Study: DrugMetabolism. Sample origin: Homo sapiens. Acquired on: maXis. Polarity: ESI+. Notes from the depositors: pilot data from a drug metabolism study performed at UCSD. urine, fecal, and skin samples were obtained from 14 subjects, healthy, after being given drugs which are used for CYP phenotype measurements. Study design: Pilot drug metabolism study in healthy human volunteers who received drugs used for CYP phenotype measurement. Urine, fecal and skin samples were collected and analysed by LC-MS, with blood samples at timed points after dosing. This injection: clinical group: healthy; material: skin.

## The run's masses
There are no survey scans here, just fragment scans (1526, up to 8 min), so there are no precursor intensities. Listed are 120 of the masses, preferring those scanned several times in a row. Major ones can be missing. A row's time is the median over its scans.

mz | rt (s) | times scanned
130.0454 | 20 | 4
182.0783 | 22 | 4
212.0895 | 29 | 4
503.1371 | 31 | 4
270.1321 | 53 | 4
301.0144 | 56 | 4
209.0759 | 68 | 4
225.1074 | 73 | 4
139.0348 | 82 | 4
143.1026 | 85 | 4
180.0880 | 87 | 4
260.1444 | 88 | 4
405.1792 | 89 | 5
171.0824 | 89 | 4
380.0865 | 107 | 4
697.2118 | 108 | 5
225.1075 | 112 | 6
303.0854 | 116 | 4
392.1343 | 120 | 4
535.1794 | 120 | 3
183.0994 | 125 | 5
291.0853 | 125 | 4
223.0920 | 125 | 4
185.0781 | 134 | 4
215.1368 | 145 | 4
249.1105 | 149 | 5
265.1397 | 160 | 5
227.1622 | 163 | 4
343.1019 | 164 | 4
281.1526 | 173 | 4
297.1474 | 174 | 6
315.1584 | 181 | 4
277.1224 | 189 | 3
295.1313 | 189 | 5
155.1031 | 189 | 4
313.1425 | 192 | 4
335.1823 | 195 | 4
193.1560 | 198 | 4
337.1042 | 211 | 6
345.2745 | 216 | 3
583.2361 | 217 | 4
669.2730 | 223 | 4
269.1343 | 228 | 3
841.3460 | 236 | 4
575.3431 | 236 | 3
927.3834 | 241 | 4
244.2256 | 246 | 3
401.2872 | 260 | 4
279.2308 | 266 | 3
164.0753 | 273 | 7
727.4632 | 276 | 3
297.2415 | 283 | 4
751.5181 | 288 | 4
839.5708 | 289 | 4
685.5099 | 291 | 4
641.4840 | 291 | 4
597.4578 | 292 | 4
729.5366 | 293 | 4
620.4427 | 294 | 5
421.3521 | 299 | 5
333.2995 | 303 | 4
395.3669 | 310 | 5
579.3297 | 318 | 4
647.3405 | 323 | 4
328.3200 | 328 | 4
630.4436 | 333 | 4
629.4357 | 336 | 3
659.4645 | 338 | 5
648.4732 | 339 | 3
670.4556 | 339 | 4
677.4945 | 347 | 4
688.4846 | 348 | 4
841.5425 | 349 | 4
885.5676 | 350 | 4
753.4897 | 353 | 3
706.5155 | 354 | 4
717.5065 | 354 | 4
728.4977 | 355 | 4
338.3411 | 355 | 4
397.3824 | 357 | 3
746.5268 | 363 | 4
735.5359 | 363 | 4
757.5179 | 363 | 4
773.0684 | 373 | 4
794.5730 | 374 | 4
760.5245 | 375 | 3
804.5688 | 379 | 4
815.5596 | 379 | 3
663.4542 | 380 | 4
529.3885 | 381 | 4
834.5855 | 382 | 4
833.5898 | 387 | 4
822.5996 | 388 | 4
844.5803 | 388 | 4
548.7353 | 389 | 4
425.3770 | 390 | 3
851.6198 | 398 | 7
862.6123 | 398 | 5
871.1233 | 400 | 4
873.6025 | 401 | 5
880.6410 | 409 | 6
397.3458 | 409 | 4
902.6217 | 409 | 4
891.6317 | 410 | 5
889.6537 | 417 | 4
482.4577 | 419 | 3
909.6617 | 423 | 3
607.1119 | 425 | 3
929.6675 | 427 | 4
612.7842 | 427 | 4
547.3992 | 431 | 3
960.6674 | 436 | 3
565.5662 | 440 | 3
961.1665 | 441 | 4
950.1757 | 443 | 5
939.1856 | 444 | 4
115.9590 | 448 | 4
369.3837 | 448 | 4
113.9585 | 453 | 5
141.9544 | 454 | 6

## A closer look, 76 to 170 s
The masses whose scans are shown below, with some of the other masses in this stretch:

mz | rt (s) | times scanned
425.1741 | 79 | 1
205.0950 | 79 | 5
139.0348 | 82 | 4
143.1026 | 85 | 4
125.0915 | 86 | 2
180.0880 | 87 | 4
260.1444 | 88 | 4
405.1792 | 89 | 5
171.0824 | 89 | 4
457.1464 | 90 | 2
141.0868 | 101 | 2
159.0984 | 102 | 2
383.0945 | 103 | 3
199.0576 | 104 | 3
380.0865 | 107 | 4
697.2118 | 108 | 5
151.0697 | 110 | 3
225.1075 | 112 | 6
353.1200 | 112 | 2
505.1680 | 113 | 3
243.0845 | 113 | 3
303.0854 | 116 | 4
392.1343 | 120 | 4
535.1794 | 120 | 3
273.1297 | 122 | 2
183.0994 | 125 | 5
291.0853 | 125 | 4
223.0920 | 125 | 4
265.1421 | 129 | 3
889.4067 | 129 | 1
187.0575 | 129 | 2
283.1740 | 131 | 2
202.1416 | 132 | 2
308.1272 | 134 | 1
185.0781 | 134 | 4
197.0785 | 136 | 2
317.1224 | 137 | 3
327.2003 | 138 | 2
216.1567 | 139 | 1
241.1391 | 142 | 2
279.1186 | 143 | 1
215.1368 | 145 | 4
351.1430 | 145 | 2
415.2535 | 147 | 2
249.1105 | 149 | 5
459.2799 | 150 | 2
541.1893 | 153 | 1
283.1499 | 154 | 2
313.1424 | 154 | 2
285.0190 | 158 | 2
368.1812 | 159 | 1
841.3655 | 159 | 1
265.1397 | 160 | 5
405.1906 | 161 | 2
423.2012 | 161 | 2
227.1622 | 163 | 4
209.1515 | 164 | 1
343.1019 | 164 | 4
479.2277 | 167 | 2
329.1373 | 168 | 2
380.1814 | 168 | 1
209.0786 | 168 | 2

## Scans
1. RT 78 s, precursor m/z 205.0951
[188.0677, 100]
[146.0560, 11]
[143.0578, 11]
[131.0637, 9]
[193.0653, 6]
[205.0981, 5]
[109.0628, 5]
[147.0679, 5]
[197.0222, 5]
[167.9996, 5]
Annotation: Tentative composition C11H13N2O2+. A better scan would help confirm this.

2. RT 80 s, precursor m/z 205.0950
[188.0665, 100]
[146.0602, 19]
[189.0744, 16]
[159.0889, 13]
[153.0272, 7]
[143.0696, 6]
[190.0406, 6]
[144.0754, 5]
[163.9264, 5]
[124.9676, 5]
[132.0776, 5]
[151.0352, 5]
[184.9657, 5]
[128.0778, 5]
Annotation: Tentative composition C11H13N2O2+. A better scan would help confirm this.

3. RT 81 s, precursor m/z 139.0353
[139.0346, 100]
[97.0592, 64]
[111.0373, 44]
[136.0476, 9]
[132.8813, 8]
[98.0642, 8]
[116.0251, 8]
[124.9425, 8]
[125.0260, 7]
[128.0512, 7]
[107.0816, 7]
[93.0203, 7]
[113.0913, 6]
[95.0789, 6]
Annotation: Tentative composition C5H8NaO3+. A better scan would help confirm this.

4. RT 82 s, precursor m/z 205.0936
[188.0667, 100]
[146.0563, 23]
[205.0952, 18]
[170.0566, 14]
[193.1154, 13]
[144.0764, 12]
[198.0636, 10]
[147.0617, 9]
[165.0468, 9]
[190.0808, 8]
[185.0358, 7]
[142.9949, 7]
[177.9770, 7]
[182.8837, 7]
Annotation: Precursor loses NH3 to 188.0667, H2O + NH3 to 170.0566. Formula: undetermined. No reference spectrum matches.

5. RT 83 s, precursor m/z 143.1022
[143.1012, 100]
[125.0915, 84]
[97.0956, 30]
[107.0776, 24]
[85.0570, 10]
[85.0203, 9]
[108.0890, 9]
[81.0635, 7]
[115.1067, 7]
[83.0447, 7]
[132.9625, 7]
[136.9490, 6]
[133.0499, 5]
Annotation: Precursor loses H2O to 125.0915, CH2O2 to 97.0956. Formula: undetermined. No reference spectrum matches.

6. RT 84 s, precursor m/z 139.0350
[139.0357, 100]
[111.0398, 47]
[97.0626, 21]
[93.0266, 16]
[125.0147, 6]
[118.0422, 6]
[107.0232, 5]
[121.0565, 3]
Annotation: Composition C5H8NaO3+; not identified further. A better scan would help confirm this.

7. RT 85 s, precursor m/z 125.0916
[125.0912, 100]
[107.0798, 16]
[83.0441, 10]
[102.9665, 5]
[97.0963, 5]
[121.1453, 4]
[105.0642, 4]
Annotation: Precursor loses H2O to 107.0798, CO to 97.0963, C3H6 to 83.0441. Small ions: 107.0798 C3H11N2O2+. Formula: undetermined. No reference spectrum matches.

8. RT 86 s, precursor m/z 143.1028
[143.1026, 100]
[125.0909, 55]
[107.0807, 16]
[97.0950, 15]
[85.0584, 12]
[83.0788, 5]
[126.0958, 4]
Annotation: Tentative composition C6H16NaO2+. Another ion of the same compound would help confirm this.

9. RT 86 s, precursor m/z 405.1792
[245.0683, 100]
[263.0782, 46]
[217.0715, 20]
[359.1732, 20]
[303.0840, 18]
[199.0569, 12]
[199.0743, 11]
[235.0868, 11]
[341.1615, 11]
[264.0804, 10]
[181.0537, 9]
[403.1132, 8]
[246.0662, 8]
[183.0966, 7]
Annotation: Tentative composition C24H25N2O4+. A better scan would help confirm this. Estimated probability 0.77.
Peaks:
- 199.0743 C13H11O2+
- 235.0868 C15H11N2O+
- 245.0683 C16H9N2O+
- 263.0782 C16H11N2O2+
- 341.1615 C23H21N2O+ (loss of CH2O2 + H2O)
- 359.1732 C23H23N2O2+ (loss of CH2O2)

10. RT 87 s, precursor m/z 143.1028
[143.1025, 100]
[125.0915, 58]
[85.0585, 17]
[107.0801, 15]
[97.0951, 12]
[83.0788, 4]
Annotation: Tentative composition C6H16NaO2+. Another ion of the same compound would help confirm this. Estimated probability 0.84.
Peaks:
- 125.0915 C6H14NaO+ (loss of H2O)
- 143.1025 C6H16NaO2+ (precursor)

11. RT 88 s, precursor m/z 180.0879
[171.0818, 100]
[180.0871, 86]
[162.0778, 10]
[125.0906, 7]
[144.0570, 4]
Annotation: Tentative composition C6H14NO5+. May be an in-source fragment. Some main peaks are unassigned, so the spectrum may be mixed.

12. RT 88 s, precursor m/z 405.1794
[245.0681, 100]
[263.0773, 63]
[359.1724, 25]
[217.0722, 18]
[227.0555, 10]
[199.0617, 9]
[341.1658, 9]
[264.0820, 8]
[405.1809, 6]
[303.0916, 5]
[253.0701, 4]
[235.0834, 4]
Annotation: Tentative composition C24H25N2O4+. A better scan would help confirm this. Estimated probability 0.78.
Peaks:
- 245.0681 C16H9N2O+
- 341.1658 C23H21N2O+ (loss of CH2O2 + H2O)
- 359.1724 C23H23N2O2+ (loss of CH2O2)
- 405.1809 C24H25N2O4+ (precursor)

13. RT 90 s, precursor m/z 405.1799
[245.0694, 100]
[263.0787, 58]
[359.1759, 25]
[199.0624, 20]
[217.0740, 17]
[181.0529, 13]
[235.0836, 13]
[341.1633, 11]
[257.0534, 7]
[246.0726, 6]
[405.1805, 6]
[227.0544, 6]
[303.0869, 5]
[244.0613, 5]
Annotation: Tentative composition C24H25N2O4+. A better scan would help confirm this. Estimated probability 0.73.
Peaks:
- 217.0740 C15H9N2+
- 235.0836 C15H11N2O+
- 244.0613 C13H10NO4+
- 245.0694 C16H9N2O+
- 257.0534 C13H9N2O4+
- 263.0787 C16H11N2O2+
- 341.1633 C23H21N2O+ (loss of CH2O2 + H2O)
- 359.1759 C23H23N2O2+ (loss of CH2O2)
- 405.1805 C24H25N2O4+ (precursor)

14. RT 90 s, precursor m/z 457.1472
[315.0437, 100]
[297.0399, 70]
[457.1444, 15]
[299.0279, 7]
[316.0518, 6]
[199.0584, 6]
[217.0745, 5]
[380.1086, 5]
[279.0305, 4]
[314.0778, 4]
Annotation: Formula candidates: C19H25N2O11+ 0.09. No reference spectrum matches.

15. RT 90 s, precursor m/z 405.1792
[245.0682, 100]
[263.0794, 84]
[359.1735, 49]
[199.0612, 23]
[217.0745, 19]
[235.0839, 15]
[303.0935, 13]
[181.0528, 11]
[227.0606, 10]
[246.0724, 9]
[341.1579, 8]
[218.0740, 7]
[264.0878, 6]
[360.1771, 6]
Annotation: Tentative composition C24H25N2O4+. A better scan would help confirm this. Estimated probability 0.74.
Peaks:
- 217.0745 C15H9N2+
- 235.0839 C15H11N2O+
- 245.0682 C16H9N2O+
- 263.0794 C16H11N2O2+
- 359.1735 C23H23N2O2+ (loss of CH2O2)

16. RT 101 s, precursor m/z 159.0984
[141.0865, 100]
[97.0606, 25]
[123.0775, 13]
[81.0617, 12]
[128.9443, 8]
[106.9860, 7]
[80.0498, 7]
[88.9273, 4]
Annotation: Precursor loses H2O to 141.0865, 2 H2O to 123.0775. Formula: undetermined. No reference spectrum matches.

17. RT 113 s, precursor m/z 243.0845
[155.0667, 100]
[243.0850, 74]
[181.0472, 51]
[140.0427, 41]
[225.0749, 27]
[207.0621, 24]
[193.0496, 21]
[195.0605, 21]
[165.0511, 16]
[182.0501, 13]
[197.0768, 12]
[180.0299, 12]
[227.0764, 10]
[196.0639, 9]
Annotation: Tentative composition C11H15O6+. Some main peaks are unassigned, so the spectrum may be mixed.

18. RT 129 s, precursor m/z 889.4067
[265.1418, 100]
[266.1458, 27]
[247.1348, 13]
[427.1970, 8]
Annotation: Tentative composition C42H65O20+. Estimated probability 0.68.
Peaks:
- 265.1418 C15H21O4+
- 427.1970 C21H31O9+

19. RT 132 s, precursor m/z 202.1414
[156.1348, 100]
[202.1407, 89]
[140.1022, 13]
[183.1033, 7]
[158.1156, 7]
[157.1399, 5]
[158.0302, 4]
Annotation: Tentative composition C10H20NO3+. A better scan would help confirm this.

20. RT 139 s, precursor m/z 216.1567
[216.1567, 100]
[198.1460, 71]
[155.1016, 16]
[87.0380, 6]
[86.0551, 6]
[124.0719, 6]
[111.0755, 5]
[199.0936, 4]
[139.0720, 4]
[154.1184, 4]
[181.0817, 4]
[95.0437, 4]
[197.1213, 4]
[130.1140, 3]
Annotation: Likely formula C11H21NO3 ([M+H]+, ion C11H22NO3+). A better scan would help confirm this. Estimated probability 0.73.
Peaks:
- 198.1460 C11H20NO2+ (loss of H2O)
- 216.1567 C11H22NO3+ (precursor)

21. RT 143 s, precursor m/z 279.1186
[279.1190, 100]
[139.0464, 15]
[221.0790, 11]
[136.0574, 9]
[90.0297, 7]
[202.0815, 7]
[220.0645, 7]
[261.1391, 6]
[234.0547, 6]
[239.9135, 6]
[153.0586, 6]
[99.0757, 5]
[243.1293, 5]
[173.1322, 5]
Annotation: Small ions: 173.1322 C13H17+. Formula: undetermined. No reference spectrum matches.

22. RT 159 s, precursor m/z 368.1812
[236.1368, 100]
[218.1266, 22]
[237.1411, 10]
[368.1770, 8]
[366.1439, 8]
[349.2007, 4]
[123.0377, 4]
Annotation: Likely formula C17H25N3O6 ([M+H]+, ion C17H26N3O6+). Estimated probability 0.87. Likely class: Pyrimidine nucleosides.
Peaks:
- 218.1266 C12H16N3O+
- 236.1368 C12H18N3O2+
- 368.1770 C17H26N3O6+ (precursor)
Possible structures for C17H25N3O6 [M+H]+ (probability):
- CCCCCC(O)c1cnc2ccn(C3OC(CO)C(O)C3O)c(=O)n12 (in silico): 15%
- something else: 85%

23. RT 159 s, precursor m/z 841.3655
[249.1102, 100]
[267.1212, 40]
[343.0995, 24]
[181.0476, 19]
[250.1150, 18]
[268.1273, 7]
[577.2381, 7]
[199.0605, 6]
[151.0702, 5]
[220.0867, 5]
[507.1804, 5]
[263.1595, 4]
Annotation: Composition C44H57O16+; not identified further. A better scan would help confirm this. Estimated probability 0.92.
Peaks:
- 181.0476 C9H9O4+
- 199.0605 C9H11O5+
- 249.1102 C14H17O4+
- 267.1212 C14H19O5+
- 343.0995 C15H19O9+
- 507.1804 C25H31O11+
- 577.2381 C33H37O9+

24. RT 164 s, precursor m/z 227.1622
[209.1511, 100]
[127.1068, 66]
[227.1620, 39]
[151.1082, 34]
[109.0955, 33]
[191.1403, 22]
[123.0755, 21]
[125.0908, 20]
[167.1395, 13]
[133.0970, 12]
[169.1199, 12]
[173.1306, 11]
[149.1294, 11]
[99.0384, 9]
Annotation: Composition C13H23O3+; not identified further. A better scan would help confirm this. Some main peaks are unassigned, so the spectrum may be mixed.

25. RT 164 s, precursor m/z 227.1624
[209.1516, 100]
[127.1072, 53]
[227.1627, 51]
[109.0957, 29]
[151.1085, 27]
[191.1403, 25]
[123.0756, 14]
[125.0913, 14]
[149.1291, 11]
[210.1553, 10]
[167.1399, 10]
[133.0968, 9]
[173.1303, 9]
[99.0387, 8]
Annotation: Composition C13H23O3+; not identified further. A better scan would help confirm this.

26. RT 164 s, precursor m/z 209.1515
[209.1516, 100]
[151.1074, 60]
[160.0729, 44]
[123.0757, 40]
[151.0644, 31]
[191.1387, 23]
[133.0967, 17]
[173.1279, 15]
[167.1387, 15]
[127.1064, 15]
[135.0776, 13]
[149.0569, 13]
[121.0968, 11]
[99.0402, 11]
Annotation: Composition C13H21O2+; not identified further. A better scan would help confirm this. Some main peaks are unassigned, so the spectrum may be mixed.

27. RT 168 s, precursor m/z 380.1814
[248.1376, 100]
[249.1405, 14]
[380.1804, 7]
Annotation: Tentatively CCCCCC(=O)Cc1cnc2ccn(C3OC(CO)C(O)C3O)c(=O)n12 (C18H25N3O6, [M+H]+). Estimated probability 0.60.
Peaks:
- 248.1376 C13H18N3O2+
- 380.1804 C18H26N3O6+ (precursor)
Possible structures for C18H25N3O6 [M+H]+ (probability):
- CCCCCC(=O)Cc1cnc2ccn(C3OC(CO)C(O)C3O)c(=O)n12: 60%
- something else: 40%

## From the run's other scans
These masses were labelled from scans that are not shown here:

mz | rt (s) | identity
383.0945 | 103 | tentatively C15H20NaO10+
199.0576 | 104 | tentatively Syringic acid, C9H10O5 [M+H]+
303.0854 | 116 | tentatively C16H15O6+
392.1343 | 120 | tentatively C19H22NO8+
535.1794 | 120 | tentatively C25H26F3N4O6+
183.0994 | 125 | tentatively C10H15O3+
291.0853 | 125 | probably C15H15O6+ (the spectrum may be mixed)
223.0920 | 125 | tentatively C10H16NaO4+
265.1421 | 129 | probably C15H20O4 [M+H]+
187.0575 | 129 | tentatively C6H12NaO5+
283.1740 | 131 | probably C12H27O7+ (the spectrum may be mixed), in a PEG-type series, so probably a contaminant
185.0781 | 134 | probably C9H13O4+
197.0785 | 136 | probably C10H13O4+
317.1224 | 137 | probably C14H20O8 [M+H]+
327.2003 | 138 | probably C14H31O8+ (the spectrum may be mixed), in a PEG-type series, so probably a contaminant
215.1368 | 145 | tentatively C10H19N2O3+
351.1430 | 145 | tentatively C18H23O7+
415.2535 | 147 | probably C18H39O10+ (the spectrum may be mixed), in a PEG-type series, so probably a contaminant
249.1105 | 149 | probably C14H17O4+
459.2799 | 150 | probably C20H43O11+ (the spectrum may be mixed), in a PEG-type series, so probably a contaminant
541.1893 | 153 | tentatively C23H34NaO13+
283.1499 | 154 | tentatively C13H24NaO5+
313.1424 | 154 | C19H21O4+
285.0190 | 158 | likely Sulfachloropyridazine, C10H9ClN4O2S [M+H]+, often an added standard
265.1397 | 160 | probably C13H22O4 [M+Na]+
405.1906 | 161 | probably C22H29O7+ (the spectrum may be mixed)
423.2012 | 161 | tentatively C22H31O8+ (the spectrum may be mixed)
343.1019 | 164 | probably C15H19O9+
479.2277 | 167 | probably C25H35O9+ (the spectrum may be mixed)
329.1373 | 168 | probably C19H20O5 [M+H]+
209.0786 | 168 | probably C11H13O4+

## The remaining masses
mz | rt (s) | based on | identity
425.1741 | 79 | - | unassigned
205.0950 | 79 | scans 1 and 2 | tentatively C11H13N2O2+
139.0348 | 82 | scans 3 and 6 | tentatively C5H8NaO3+
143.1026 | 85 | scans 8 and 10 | tentatively C6H16NaO2+
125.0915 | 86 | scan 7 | unassigned
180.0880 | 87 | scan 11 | tentatively C6H14NO5+ (the spectrum may be mixed)
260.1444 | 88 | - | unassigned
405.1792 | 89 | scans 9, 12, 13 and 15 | tentatively C24H25N2O4+
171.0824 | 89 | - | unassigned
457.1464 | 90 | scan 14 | unassigned
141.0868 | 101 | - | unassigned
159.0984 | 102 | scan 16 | unassigned
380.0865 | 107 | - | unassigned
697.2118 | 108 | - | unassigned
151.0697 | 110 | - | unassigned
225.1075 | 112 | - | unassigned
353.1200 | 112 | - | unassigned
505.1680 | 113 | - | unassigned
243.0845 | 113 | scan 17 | tentatively C11H15O6+ (the spectrum may be mixed)
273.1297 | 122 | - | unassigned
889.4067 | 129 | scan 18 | tentatively C42H65O20+
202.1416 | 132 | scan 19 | tentatively C10H20NO3+
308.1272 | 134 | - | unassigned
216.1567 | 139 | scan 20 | probably C11H21NO3 [M+H]+
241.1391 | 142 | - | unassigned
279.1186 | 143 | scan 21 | unassigned
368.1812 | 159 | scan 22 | probably C17H25N3O6 [M+H]+
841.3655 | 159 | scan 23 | probably C44H57O16+
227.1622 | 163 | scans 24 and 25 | probably C13H23O3+ (the spectrum may be mixed)
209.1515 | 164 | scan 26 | probably C13H21O2+ (the spectrum may be mixed)
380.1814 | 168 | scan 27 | tentatively CCCCCC(=O)Cc1cnc2ccn(C3OC(CO)C(O)C3O)c(=O)n12, C18H25N3O6 [M+H]+